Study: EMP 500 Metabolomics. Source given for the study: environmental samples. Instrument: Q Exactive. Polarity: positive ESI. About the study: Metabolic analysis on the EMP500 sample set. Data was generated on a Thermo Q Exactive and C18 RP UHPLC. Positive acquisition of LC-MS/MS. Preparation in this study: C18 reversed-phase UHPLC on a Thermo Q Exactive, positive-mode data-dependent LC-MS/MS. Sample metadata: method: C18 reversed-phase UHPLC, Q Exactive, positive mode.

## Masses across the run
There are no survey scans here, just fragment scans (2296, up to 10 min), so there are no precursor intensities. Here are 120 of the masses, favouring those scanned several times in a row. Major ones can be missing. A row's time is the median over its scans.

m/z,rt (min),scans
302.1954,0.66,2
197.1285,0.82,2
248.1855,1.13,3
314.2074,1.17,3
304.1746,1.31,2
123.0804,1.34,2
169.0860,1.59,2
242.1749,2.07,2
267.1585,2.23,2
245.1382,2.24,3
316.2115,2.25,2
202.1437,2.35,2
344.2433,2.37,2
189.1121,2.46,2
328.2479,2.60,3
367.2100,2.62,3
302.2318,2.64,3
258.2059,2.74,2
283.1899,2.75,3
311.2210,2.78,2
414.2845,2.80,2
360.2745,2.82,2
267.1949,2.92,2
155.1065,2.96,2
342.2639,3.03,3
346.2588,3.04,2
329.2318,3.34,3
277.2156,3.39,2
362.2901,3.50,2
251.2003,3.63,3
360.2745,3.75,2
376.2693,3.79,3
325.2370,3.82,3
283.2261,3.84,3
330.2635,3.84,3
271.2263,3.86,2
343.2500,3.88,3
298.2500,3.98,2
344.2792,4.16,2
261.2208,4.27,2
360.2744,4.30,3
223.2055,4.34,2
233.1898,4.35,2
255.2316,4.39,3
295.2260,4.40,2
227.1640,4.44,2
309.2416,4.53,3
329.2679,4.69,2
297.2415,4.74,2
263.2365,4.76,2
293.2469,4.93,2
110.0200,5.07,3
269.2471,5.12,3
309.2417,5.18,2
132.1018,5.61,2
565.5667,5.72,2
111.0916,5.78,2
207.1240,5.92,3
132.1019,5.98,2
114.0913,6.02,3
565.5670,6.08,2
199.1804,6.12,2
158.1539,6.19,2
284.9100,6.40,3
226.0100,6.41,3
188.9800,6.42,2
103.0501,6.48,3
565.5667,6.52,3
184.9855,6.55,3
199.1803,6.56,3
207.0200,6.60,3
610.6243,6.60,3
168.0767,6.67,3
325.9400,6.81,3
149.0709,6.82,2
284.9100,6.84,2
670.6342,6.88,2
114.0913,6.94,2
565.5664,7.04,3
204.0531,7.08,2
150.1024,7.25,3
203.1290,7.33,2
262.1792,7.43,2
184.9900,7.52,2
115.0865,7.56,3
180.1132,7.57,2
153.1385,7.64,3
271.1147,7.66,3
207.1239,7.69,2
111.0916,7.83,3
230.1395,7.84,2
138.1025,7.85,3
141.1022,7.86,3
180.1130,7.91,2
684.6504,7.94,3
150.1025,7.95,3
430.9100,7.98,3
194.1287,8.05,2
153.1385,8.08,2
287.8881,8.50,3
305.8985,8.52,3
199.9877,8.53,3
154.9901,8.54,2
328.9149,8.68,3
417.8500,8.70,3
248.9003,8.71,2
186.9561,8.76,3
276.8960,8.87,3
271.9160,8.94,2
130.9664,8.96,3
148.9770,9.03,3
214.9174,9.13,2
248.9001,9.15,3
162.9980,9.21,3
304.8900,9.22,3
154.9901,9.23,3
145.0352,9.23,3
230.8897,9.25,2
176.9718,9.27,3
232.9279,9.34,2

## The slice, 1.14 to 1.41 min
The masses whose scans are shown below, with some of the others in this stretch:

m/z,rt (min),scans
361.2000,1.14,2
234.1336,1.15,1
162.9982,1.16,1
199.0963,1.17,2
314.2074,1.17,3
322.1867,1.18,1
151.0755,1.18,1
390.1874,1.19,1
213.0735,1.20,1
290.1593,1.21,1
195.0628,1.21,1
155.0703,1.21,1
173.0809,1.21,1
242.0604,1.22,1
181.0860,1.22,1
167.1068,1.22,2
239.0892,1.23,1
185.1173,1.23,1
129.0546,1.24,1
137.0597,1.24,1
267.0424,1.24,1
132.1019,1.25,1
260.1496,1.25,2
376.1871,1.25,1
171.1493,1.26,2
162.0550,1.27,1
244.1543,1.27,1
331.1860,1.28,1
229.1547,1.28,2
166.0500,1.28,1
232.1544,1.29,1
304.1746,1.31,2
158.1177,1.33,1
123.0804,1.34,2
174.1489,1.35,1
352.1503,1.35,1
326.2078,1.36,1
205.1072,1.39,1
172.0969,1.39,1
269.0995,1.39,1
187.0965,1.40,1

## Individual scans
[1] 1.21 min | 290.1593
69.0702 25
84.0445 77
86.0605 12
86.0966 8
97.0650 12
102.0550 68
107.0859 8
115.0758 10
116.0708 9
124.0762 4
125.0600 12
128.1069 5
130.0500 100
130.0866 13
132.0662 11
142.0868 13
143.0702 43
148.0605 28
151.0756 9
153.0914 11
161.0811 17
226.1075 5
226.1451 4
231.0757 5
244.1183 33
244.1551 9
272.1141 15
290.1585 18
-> C13H24NO6+; most likely C13H23NO6 as [M+H]+. No structure assigned. Estimated probability 0.96.
Peak assignments:
  290.1585: precursor
  244.1551: C12H22NO4+ (CH2O2 lost)
  244.1183: C11H18NO5+ (C2H6O lost)
  226.1075: C11H16NO4+
  161.0811: C7H13O4+ (C6H11NO2 lost)
  153.0914: C9H13O2+ (C4H11NO4 lost)
  151.0756: C9H11O2+
  148.0605: C5H10NO4+ (C8H14O2 lost)
  143.0702: C7H11O3+ (C6H13NO3 lost)
  142.0868: C7H12NO2+ (C6H12O4 lost)
  132.0662: C5H10NO3+ (C8H14O3 lost)
  130.0866: C6H12NO2+ (C7H12O4 lost)
  130.0500: C5H8NO3+ (C8H16O3 lost)
  128.1069: C7H14NO+ (C6H10O5 lost)
  125.0600: C7H9O2+ (C6H15NO4 lost)
  124.0762: C7H10NO+ (C6H14O5 lost)
  116.0708: C5H10NO2+ (C8H14O4 lost)
  115.0758: C6H11O2+ (C7H13NO4 lost)
  107.0859: C8H11+ (C5H13NO6 lost)
  102.0550: C4H8NO2+ (C9H16O4 lost)
  97.0650: C6H9O+ (C7H15NO5 lost)
  86.0966: C5H12N+
  86.0605: C4H8NO+
  84.0445: C4H6NO+
  69.0702: C5H9+
Ranked candidates for C13H23NO6 [M+H]+:
  O=C(O)CCC(NC(=O)CCCCCCCO)C(=O)O (in silico) (0.14)
  2-(3-hydroxyoctanoylamino)pentanedioic acid, CCCCCC(O)CC(=O)NC(CCC(=O)O)C(=O)O (in silico) (0.07)
  none of these (0.79)

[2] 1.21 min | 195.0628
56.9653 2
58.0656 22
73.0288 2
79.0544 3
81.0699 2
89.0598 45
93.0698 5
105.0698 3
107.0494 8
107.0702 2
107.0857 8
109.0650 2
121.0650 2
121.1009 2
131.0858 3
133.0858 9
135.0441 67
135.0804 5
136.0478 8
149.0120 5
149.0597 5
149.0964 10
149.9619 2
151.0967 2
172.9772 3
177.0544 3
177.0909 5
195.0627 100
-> The ion is C8H12NaO4+. Another ion of the same compound would help confirm this. Estimated probability 0.98.
Peak assignments:
  195.0627: precursor
  135.0441: C8H7O2+
  107.0494: C7H7O+
  93.0698: C7H9+ (CH3NaO4 lost)
  89.0598: C4H9O2+ (C4H3NaO2 lost)
  79.0544: C6H7+ (C2H5NaO4 lost)

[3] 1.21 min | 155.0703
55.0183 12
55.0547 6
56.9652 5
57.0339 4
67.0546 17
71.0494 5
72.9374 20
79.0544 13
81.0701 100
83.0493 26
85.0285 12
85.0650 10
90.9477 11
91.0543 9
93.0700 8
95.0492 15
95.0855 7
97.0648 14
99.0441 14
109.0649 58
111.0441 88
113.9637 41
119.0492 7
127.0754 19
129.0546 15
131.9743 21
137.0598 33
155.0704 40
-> The ion is C8H11O3+. Estimated probability 1.00.
Peak assignments:
  155.0704: precursor
  137.0598: C8H9O2+ (H2O lost)
  129.0546: C6H9O3+ (C2H2 lost)
  127.0754: C7H11O2+ (CO lost)
  119.0492: C8H7O+ (2 H2O lost)
  111.0441: C6H7O2+ (C2H4O lost)
  109.0649: C7H9O+ (CH2O2 lost)
  99.0441: C5H7O2+ (C3H4O lost)
  97.0648: C6H9O+ (C2H2O2 lost)
  95.0492: C6H7O+ (C2H4O2 lost)
  93.0700: C7H9+ (CH2O3 lost)
  91.0543: C7H7+ (CH2O2 + H2O lost)
  85.0650: C5H9O+ (C3H2O2 lost)
  85.0285: C4H5O2+ (C4H6O lost)
  83.0493: C5H7O+ (C3H4O2 lost)
  81.0701: C6H9+ (C2H2O3 lost)
  79.0544: C6H7+ (C2H4O3 lost)
  71.0494: C4H7O+ (C4H4O2 lost)
  67.0546: C5H7+ (C3H4O3 lost)
  57.0339: C3H5O+ (C5H6O2 lost)
  55.0547: C4H7+ (C4H4O3 lost)
  55.0183: C3H3O+ (C5H8O2 lost)

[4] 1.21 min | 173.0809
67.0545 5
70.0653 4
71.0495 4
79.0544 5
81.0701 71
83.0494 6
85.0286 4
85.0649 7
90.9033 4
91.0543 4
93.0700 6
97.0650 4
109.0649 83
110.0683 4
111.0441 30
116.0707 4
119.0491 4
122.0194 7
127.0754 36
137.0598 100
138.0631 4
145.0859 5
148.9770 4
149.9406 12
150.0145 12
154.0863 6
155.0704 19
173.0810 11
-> The ion is C8H13O4+. Estimated probability 1.00.
Peak assignments:
  173.0810: precursor
  155.0704: C8H11O3+ (H2O lost)
  145.0859: C7H13O3+ (CO lost)
  137.0598: C8H9O2+ (2 H2O lost)
  127.0754: C7H11O2+ (CH2O2 lost)
  111.0441: C6H7O2+ (C2H6O2 lost)
  109.0649: C7H9O+ (CH2O2 + H2O lost)
  93.0700: C7H9+ (CH4O4 lost)
  85.0649: C5H9O+ (C3H4O3 lost)
  85.0286: C4H5O2+ (C4H8O2 lost)
  83.0494: C5H7O+ (C3H6O3 lost)
  81.0701: C6H9+ (C2H4O4 lost)
  79.0544: C6H7+ (C2H6O4 lost)
  67.0545: C5H7+ (C3H6O4 lost)

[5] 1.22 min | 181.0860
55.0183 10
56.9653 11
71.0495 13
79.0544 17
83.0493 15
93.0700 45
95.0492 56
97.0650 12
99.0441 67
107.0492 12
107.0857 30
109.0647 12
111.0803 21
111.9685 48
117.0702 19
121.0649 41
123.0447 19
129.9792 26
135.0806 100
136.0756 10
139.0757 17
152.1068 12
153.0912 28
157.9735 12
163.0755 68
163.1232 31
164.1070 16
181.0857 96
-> The ion is C10H13O3+. Estimated probability 1.00.
Peak assignments:
  181.0857: precursor
  163.0755: C10H11O2+ (H2O lost)
  153.0912: C9H13O2+ (CO lost)
  139.0757: C8H11O2+ (C2H2O lost)
  135.0806: C9H11O+ (CH2O2 lost)
  123.0447: C7H7O2+ (C3H6O lost)
  121.0649: C8H9O+ (C2H4O2 lost)
  117.0702: C9H9+ (CH2O2 + H2O lost)
  111.0803: C7H11O+ (C3H2O2 lost)
  109.0647: C7H9O+ (C3H4O2 lost)
  107.0857: C8H11+ (C2H2O3 lost)
  107.0492: C7H7O+ (C3H6O2 lost)
  99.0441: C5H7O2+ (C5H6O lost)
  97.0650: C6H9O+ (C4H4O2 lost)
  95.0492: C6H7O+ (C4H6O2 lost)
  93.0700: C7H9+ (C3H4O3 lost)
  83.0493: C5H7O+ (C5H6O2 lost)
  79.0544: C6H7+ (C4H6O3 lost)
  71.0495: C4H7O+ (C6H6O2 lost)
  55.0183: C3H3O+ (C7H10O2 lost)

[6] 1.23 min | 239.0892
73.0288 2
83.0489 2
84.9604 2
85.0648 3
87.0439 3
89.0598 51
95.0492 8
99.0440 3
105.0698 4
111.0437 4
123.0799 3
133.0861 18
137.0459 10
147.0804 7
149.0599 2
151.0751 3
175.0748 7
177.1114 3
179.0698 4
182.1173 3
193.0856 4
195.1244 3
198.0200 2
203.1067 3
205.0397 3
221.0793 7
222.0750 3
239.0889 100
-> C10H16NaO5+; most likely C10H16O5 as [M+Na]+. No structure assigned. Estimated probability 0.87.
Peak assignments:
  239.0889: precursor
  221.0793: C10H14NaO4+ (H2O lost)
  179.0698: C10H11O3+
  151.0751: C9H11O2+
  149.0599: C9H9O2+
  147.0804: C10H11O+
  133.0861: C6H13O3+ (C4H3NaO2 lost)
  123.0799: C8H11O+ (C2H5NaO4 lost)
  111.0437: C6H7O2+ (C4H9NaO3 lost)
  105.0698: C8H9+
  99.0440: C5H7O2+ (C5H9NaO3 lost)
  95.0492: C6H7O+ (C4H9NaO4 lost)
  89.0598: C4H9O2+ (C6H7NaO3 lost)
  87.0439: C4H7O2+ (C6H9NaO3 lost)
  85.0648: C5H9O+ (C5H7NaO4 lost)
  83.0489: C5H7O+ (C5H9NaO4 lost)
  73.0288: C3H5O2+ (C7H11NaO3 lost)

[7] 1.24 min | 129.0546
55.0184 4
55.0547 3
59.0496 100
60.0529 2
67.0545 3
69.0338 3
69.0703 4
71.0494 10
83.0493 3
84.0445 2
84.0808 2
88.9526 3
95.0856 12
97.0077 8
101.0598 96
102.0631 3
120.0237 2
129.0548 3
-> The ion is C6H9O3+. Estimated probability 1.00.
Peak assignments:
  129.0548: precursor
  101.0598: C5H9O2+ (CO lost)
  71.0494: C4H7O+ (C2H2O2 lost)
  59.0496: C3H7O+ (C3H2O2 lost)

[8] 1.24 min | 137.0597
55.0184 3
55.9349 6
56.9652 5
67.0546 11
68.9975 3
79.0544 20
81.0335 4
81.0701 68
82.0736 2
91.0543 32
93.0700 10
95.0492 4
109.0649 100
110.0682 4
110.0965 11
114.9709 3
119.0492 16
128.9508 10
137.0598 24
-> The ion is C8H9O2+. Estimated probability 1.00.
Peak assignments:
  137.0598: precursor
  119.0492: C8H7O+ (H2O lost)
  109.0649: C7H9O+ (CO lost)
  95.0492: C6H7O+ (C2H2O lost)
  93.0700: C7H9+ (CO2 lost)
  91.0543: C7H7+ (CH2O2 lost)
  81.0701: C6H9+ (C2O2 lost)
  79.0544: C6H7+ (C2H2O2 lost)
  67.0546: C5H7+ (C3H2O2 lost)

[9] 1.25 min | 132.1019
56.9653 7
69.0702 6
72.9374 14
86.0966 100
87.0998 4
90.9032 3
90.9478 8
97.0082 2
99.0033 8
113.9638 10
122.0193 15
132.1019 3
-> C6H14NO2+; most likely C6H13NO2 as [M+H]+. No structure assigned. Estimated probability 0.97. Likely class: Carboxylic acids and derivatives.
Peak assignments:
  132.1019: precursor
  86.0966: C5H12N+ (CH2O2 lost)
  69.0702: C5H9+ (CH5NO2 lost)
Ranked candidates for C6H13NO2 [M+H]+:
  Leucine, CC(C)CC(N)C(=O)O (0.17)
  Isoleucine, CCC(C)C(N)C(=O)O (0.12)
  Norleucine, CCCCC(N)C(=O)O (0.05)
  none of these (0.66)

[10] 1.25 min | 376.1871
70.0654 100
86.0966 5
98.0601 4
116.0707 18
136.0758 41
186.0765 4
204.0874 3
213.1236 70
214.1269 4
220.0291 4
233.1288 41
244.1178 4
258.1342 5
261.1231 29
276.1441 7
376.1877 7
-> Likely Tyr-Pro-Pro, NC(Cc1ccc(O)cc1)C(=O)N1CCCC1C(=O)N1CCCC1C(=O)O or a close isomer (C19H25N3O5, [M+H]+). Estimated probability 0.75. Likely class: Polypeptides.
Peak assignments:
  376.1877: precursor
  261.1231: C14H17N2O3+ (C5H9NO2 lost)
  258.1342: C12H20NO5+ (C7H6N2 lost)
  233.1288: C13H17N2O2+ (C6H9NO3 lost)
  213.1236: C10H17N2O3+ (C9H9NO2 lost)
  186.0765: C8H12NO4+ (C11H14N2O lost)
  136.0758: C8H10NO+
  116.0707: C5H10NO2+
  86.0966: C5H12N+
  70.0654: C4H8N+

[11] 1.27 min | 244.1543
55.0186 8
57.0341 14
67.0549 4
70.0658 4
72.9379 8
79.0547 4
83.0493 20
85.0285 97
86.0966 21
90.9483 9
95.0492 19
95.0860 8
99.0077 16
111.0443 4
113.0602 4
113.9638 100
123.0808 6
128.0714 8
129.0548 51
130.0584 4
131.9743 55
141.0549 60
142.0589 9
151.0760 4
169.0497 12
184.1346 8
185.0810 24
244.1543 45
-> acylcarnitine; CAR 5:1; C12H21NO4; [M+H]+.
Peak assignments:
  244.1543: precursor
  185.0810: C9H13O4+ (C3H9N lost)
  151.0760: C9H11O2+
  141.0549: C7H9O3+ (C5H13NO lost)
  129.0548: C6H9O3+ (C6H13NO lost)
  128.0714: C6H10NO2+ (C6H12O2 lost)
  123.0808: C8H11O+ (C4H11NO3 lost)
  99.0077: C4H3O3+ (C8H19NO lost)
  95.0860: C7H11+ (C5H11NO4 lost)
  95.0492: C6H7O+ (C6H15NO3 lost)
  86.0966: C5H12N+ (C7H10O4 lost)
  85.0285: C4H5O2+ (C8H17NO2 lost)
  83.0493: C5H7O+ (C7H15NO3 lost)
  79.0547: C6H7+ (C6H15NO4 lost)
  70.0658: C4H8N+ (C8H14O4 lost)
  67.0549: C5H7+ (C7H15NO4 lost)
  57.0341: C3H5O+ (C9H17NO3 lost)
  55.0186: C3H3O+ (C9H19NO3 lost)

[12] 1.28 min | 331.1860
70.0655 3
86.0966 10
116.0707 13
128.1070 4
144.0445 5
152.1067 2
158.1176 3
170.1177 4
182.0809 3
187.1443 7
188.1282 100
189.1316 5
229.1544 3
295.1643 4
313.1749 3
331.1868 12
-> C15H27N2O6+; most likely C15H26N2O6 as [M+H]+. No structure assigned. Estimated probability 0.70. Likely class: Carboxylic acids and derivatives.
Peak assignments:
  331.1868: precursor
  188.1282: C9H18NO3+ (C6H9NO3 lost)
  187.1443: C9H19N2O2+ (C6H8O4 lost)
  144.0445: C9H6NO+
  128.1070: C7H14NO+
  116.0707: C5H10NO2+
  86.0966: C5H12N+

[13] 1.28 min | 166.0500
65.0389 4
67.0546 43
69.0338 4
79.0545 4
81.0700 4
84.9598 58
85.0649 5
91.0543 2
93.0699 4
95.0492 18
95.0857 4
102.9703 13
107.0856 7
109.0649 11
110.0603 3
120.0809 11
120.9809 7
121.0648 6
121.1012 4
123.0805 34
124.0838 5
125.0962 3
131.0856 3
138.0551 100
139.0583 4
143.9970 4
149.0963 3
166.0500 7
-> Best ion formula, uncertain: C8H8NO3+. The call may need more than this one scan. Estimated probability 0.82.
Peak assignments:
  166.0500: precursor
  138.0551: C7H8NO2+ (CO lost)
  95.0492: C6H7O+ (C2HNO2 lost)
  69.0338: C4H5O+ (C4H3NO2 lost)
  67.0546: C5H7+ (C3HNO3 lost)

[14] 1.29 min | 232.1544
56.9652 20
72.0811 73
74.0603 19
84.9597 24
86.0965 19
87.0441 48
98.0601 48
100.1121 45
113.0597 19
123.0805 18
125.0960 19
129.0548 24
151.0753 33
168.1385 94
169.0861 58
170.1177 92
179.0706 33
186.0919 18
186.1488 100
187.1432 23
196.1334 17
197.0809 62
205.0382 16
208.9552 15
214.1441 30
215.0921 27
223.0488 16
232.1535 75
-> The ion is C11H22NO4+. Estimated probability 0.98.
Peak assignments:
  232.1535: precursor
  214.1441: C11H20NO3+ (H2O lost)
  196.1334: C11H18NO2+ (2 H2O lost)
  186.1488: C10H20NO2+ (CH2O2 lost)
  170.1177: C9H16NO2+ (C2H6O2 lost)
  169.0861: C9H13O3+
  168.1385: C10H18NO+ (CH2O2 + H2O lost)
  151.0753: C9H11O2+
  129.0548: C6H9O3+ (C5H13NO lost)
  125.0960: C8H13O+ (C3H9NO3 lost)
  123.0805: C8H11O+
  113.0597: C6H9O2+ (C5H13NO2 lost)
  100.1121: C6H14N+ (C5H8O4 lost)
  98.0601: C5H8NO+ (C6H14O3 lost)
  87.0441: C4H7O2+ (C7H15NO2 lost)
  86.0965: C5H12N+ (C6H10O4 lost)
  74.0603: C3H8NO+ (C8H14O3 lost)
  72.0811: C4H10N+ (C7H12O4 lost)

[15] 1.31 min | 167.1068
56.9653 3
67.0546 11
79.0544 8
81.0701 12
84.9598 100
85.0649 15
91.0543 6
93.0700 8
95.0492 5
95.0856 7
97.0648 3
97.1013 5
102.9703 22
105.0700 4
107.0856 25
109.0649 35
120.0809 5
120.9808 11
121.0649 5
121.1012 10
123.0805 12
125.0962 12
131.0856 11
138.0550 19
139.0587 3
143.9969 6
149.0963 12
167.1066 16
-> C10H15O2+; most likely C10H14O2 as [M+H]+. No structure assigned.

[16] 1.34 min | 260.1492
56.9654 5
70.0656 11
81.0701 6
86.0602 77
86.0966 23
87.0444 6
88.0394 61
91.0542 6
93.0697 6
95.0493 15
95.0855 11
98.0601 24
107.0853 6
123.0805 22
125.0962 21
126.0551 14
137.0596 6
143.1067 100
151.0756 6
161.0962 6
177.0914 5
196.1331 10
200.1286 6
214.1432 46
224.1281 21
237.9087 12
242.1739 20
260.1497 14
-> C12H22NO5+; most likely C12H21NO5 as [M+H]+. No structure assigned. Estimated probability 0.92.
Peak assignments:
  260.1497: precursor
  224.1281: C12H18NO3+ (2 H2O lost)
  214.1432: C11H20NO3+ (CH2O2 lost)
  200.1286: C10H18NO3+ (C2H4O2 lost)
  196.1331: C11H18NO2+ (CH2O2 + H2O lost)
  177.0914: C11H13O2+
  161.0962: C11H13O+
  151.0756: C9H11O2+
  143.1067: C8H15O2+ (C4H7NO3 lost)
  137.0596: C8H9O2+
  126.0551: C6H8NO2+ (C6H14O3 lost)
  125.0962: C8H13O+ (C4H9NO4 lost)
  123.0805: C8H11O+ (C4H11NO4 lost)
  107.0853: C8H11+ (C4H11NO5 lost)
  98.0601: C5H8NO+ (C7H14O4 lost)
  95.0855: C7H11+ (C5H11NO5 lost)
  95.0493: C6H7O+ (C6H15NO4 lost)
  93.0697: C7H9+ (C5H13NO5 lost)
  91.0542: C7H7+
  88.0394: C3H6NO2+ (C9H16O3 lost)
  87.0444: C4H7O2+ (C8H15NO3 lost)
  86.0966: C5H12N+ (C7H10O5 lost)
  86.0602: C4H8NO+ (C8H14O4 lost)
  81.0701: C6H9+ (C6H13NO5 lost)
  70.0656: C4H8N+ (C8H14O5 lost)

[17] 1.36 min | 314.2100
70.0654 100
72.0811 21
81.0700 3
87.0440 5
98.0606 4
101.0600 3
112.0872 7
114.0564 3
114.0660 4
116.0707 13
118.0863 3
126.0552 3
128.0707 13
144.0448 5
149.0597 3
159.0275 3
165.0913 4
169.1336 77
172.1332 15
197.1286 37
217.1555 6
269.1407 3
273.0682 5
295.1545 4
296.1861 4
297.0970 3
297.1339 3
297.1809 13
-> Low-mass fragments fit 172.1332 C9H18NO2+, 128.0707 C6H10NO2+, 116.0707 C5H10NO2+, 72.0811 C4H10N+, 70.0654 C4H8N+. Possible markers: 70.0654 (proline immonium).

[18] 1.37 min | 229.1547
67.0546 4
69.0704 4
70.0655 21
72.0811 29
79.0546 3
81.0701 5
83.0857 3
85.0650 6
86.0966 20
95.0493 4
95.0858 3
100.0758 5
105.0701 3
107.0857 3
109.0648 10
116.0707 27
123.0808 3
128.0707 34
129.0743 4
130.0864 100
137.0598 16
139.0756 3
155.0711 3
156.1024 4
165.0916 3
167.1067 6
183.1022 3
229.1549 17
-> C11H21N2O3+; most likely C11H20N2O3 as [M+H]+. No structure assigned. Estimated probability 0.92. Likely class: Carboxylic acids and derivatives.
Peak assignments:
  229.1549: precursor
  167.1067: C10H15O2+ (CH6N2O lost)
  137.0598: C8H9O2+
  130.0864: C6H12NO2+ (C5H9NO lost)
  128.0707: C6H10NO2+ (C5H11NO lost)
  116.0707: C5H10NO2+ (C6H11NO lost)
  109.0648: C7H9O+ (C4H12N2O2 lost)
  100.0758: C5H10NO+ (C6H11NO2 lost)
  86.0966: C5H12N+ (C6H9NO3 lost)
  85.0650: C5H9O+ (C6H12N2O2 lost)
  81.0701: C6H9+ (C5H12N2O3 lost)
  72.0811: C4H10N+ (C7H11NO3 lost)
  70.0655: C4H8N+ (C7H13NO3 lost)

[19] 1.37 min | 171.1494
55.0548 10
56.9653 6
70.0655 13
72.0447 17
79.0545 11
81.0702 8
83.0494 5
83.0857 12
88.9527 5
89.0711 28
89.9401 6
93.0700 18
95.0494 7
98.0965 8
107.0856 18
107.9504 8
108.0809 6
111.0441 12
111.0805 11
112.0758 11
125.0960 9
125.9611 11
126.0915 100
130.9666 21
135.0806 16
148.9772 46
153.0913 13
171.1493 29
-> The ion is C9H19N2O+. A better scan would help confirm this. Estimated probability 0.94.
Peak assignments:
  171.1493: precursor
  126.0915: C7H12NO+ (C2H7N lost)
  125.0960: C8H13O+ (CH6N2 lost)
  112.0758: C6H10NO+ (C3H9N lost)
  111.0805: C7H11O+ (C2H8N2 lost)
  108.0809: C7H10N+
  107.0856: C8H11+
  98.0965: C6H12N+ (C3H7NO lost)
  93.0700: C7H9+
  89.0711: C3H9N2O+ (C6H10 lost)
  83.0857: C6H11+ (C3H8N2O lost)
  83.0494: C5H7O+ (C4H12N2 lost)
  81.0702: C6H9+ (C3H10N2O lost)
  79.0545: C6H7+
  72.0447: C3H6NO+ (C6H13N lost)
  70.0655: C4H8N+ (C5H11NO lost)
  55.0548: C4H7+ (C5H12N2O lost)
Ranked candidates for C9H18N2O [M+H]+:
  3-Cyclohexyl-1,1-dimethylurea, CN(C)C(=O)NC1CCCCC1 (0.31)
  none of these (0.69)

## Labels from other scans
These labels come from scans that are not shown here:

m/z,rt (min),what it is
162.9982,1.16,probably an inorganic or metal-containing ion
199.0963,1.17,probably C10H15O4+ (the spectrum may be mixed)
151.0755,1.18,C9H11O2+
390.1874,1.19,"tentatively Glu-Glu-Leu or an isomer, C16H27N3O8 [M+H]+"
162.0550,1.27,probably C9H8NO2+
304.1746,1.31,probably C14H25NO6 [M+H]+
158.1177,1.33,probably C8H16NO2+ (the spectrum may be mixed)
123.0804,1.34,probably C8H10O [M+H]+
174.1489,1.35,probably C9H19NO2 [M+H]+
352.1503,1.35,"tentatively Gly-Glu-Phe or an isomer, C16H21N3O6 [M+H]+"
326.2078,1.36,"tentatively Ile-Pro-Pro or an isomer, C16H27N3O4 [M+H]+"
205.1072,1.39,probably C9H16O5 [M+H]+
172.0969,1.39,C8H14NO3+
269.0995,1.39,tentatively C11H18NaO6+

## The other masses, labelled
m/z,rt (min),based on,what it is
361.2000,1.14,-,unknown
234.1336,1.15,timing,probably [M+NH4]+ of the molecule that gives 239.0892 (C10H16O5)
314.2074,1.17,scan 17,unknown
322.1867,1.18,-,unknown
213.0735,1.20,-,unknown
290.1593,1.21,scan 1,probably C13H23NO6 [M+H]+
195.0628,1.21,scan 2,probably C8H12NaO4+
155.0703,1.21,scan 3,C8H11O3+
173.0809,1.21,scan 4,C8H13O4+
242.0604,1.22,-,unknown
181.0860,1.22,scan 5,C10H13O3+
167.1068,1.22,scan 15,probably C10H14O2 [M+H]+
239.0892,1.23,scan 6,probably C10H16O5 [M+Na]+
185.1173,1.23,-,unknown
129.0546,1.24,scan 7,C6H9O3+
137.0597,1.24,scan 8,C8H9O2+
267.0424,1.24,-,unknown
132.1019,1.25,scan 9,probably C6H13NO2 [M+H]+
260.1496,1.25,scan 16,probably C12H21NO5 [M+H]+
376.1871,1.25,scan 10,"likely Tyr-Pro-Pro or an isomer, C19H25N3O5 [M+H]+"
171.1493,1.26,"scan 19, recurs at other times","probably C9H19N2O+ (perhaps background, or a peak's tail)"
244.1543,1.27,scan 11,"CAR 5:1, C12H21NO4 [M+H]+"
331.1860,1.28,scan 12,probably C15H26N2O6 [M+H]+
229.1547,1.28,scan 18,probably C11H20N2O3 [M+H]+
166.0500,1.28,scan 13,tentatively C8H8NO3+
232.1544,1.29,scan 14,C11H22NO4+
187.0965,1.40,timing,probably [M+H-H2O]+ of the molecule that gives 205.1072 (C9H16O5)

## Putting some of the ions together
- At 1.23 min, 2 masses probably come from one molecule, C10H16O5: 239.0892 [M+Na]+ and 234.1336 [M+NH4]+.
- At 1.39 min, 2 masses probably come from one molecule, C9H16O5: 205.1072 [M+H]+ and 187.0965 [M+H-H2O]+.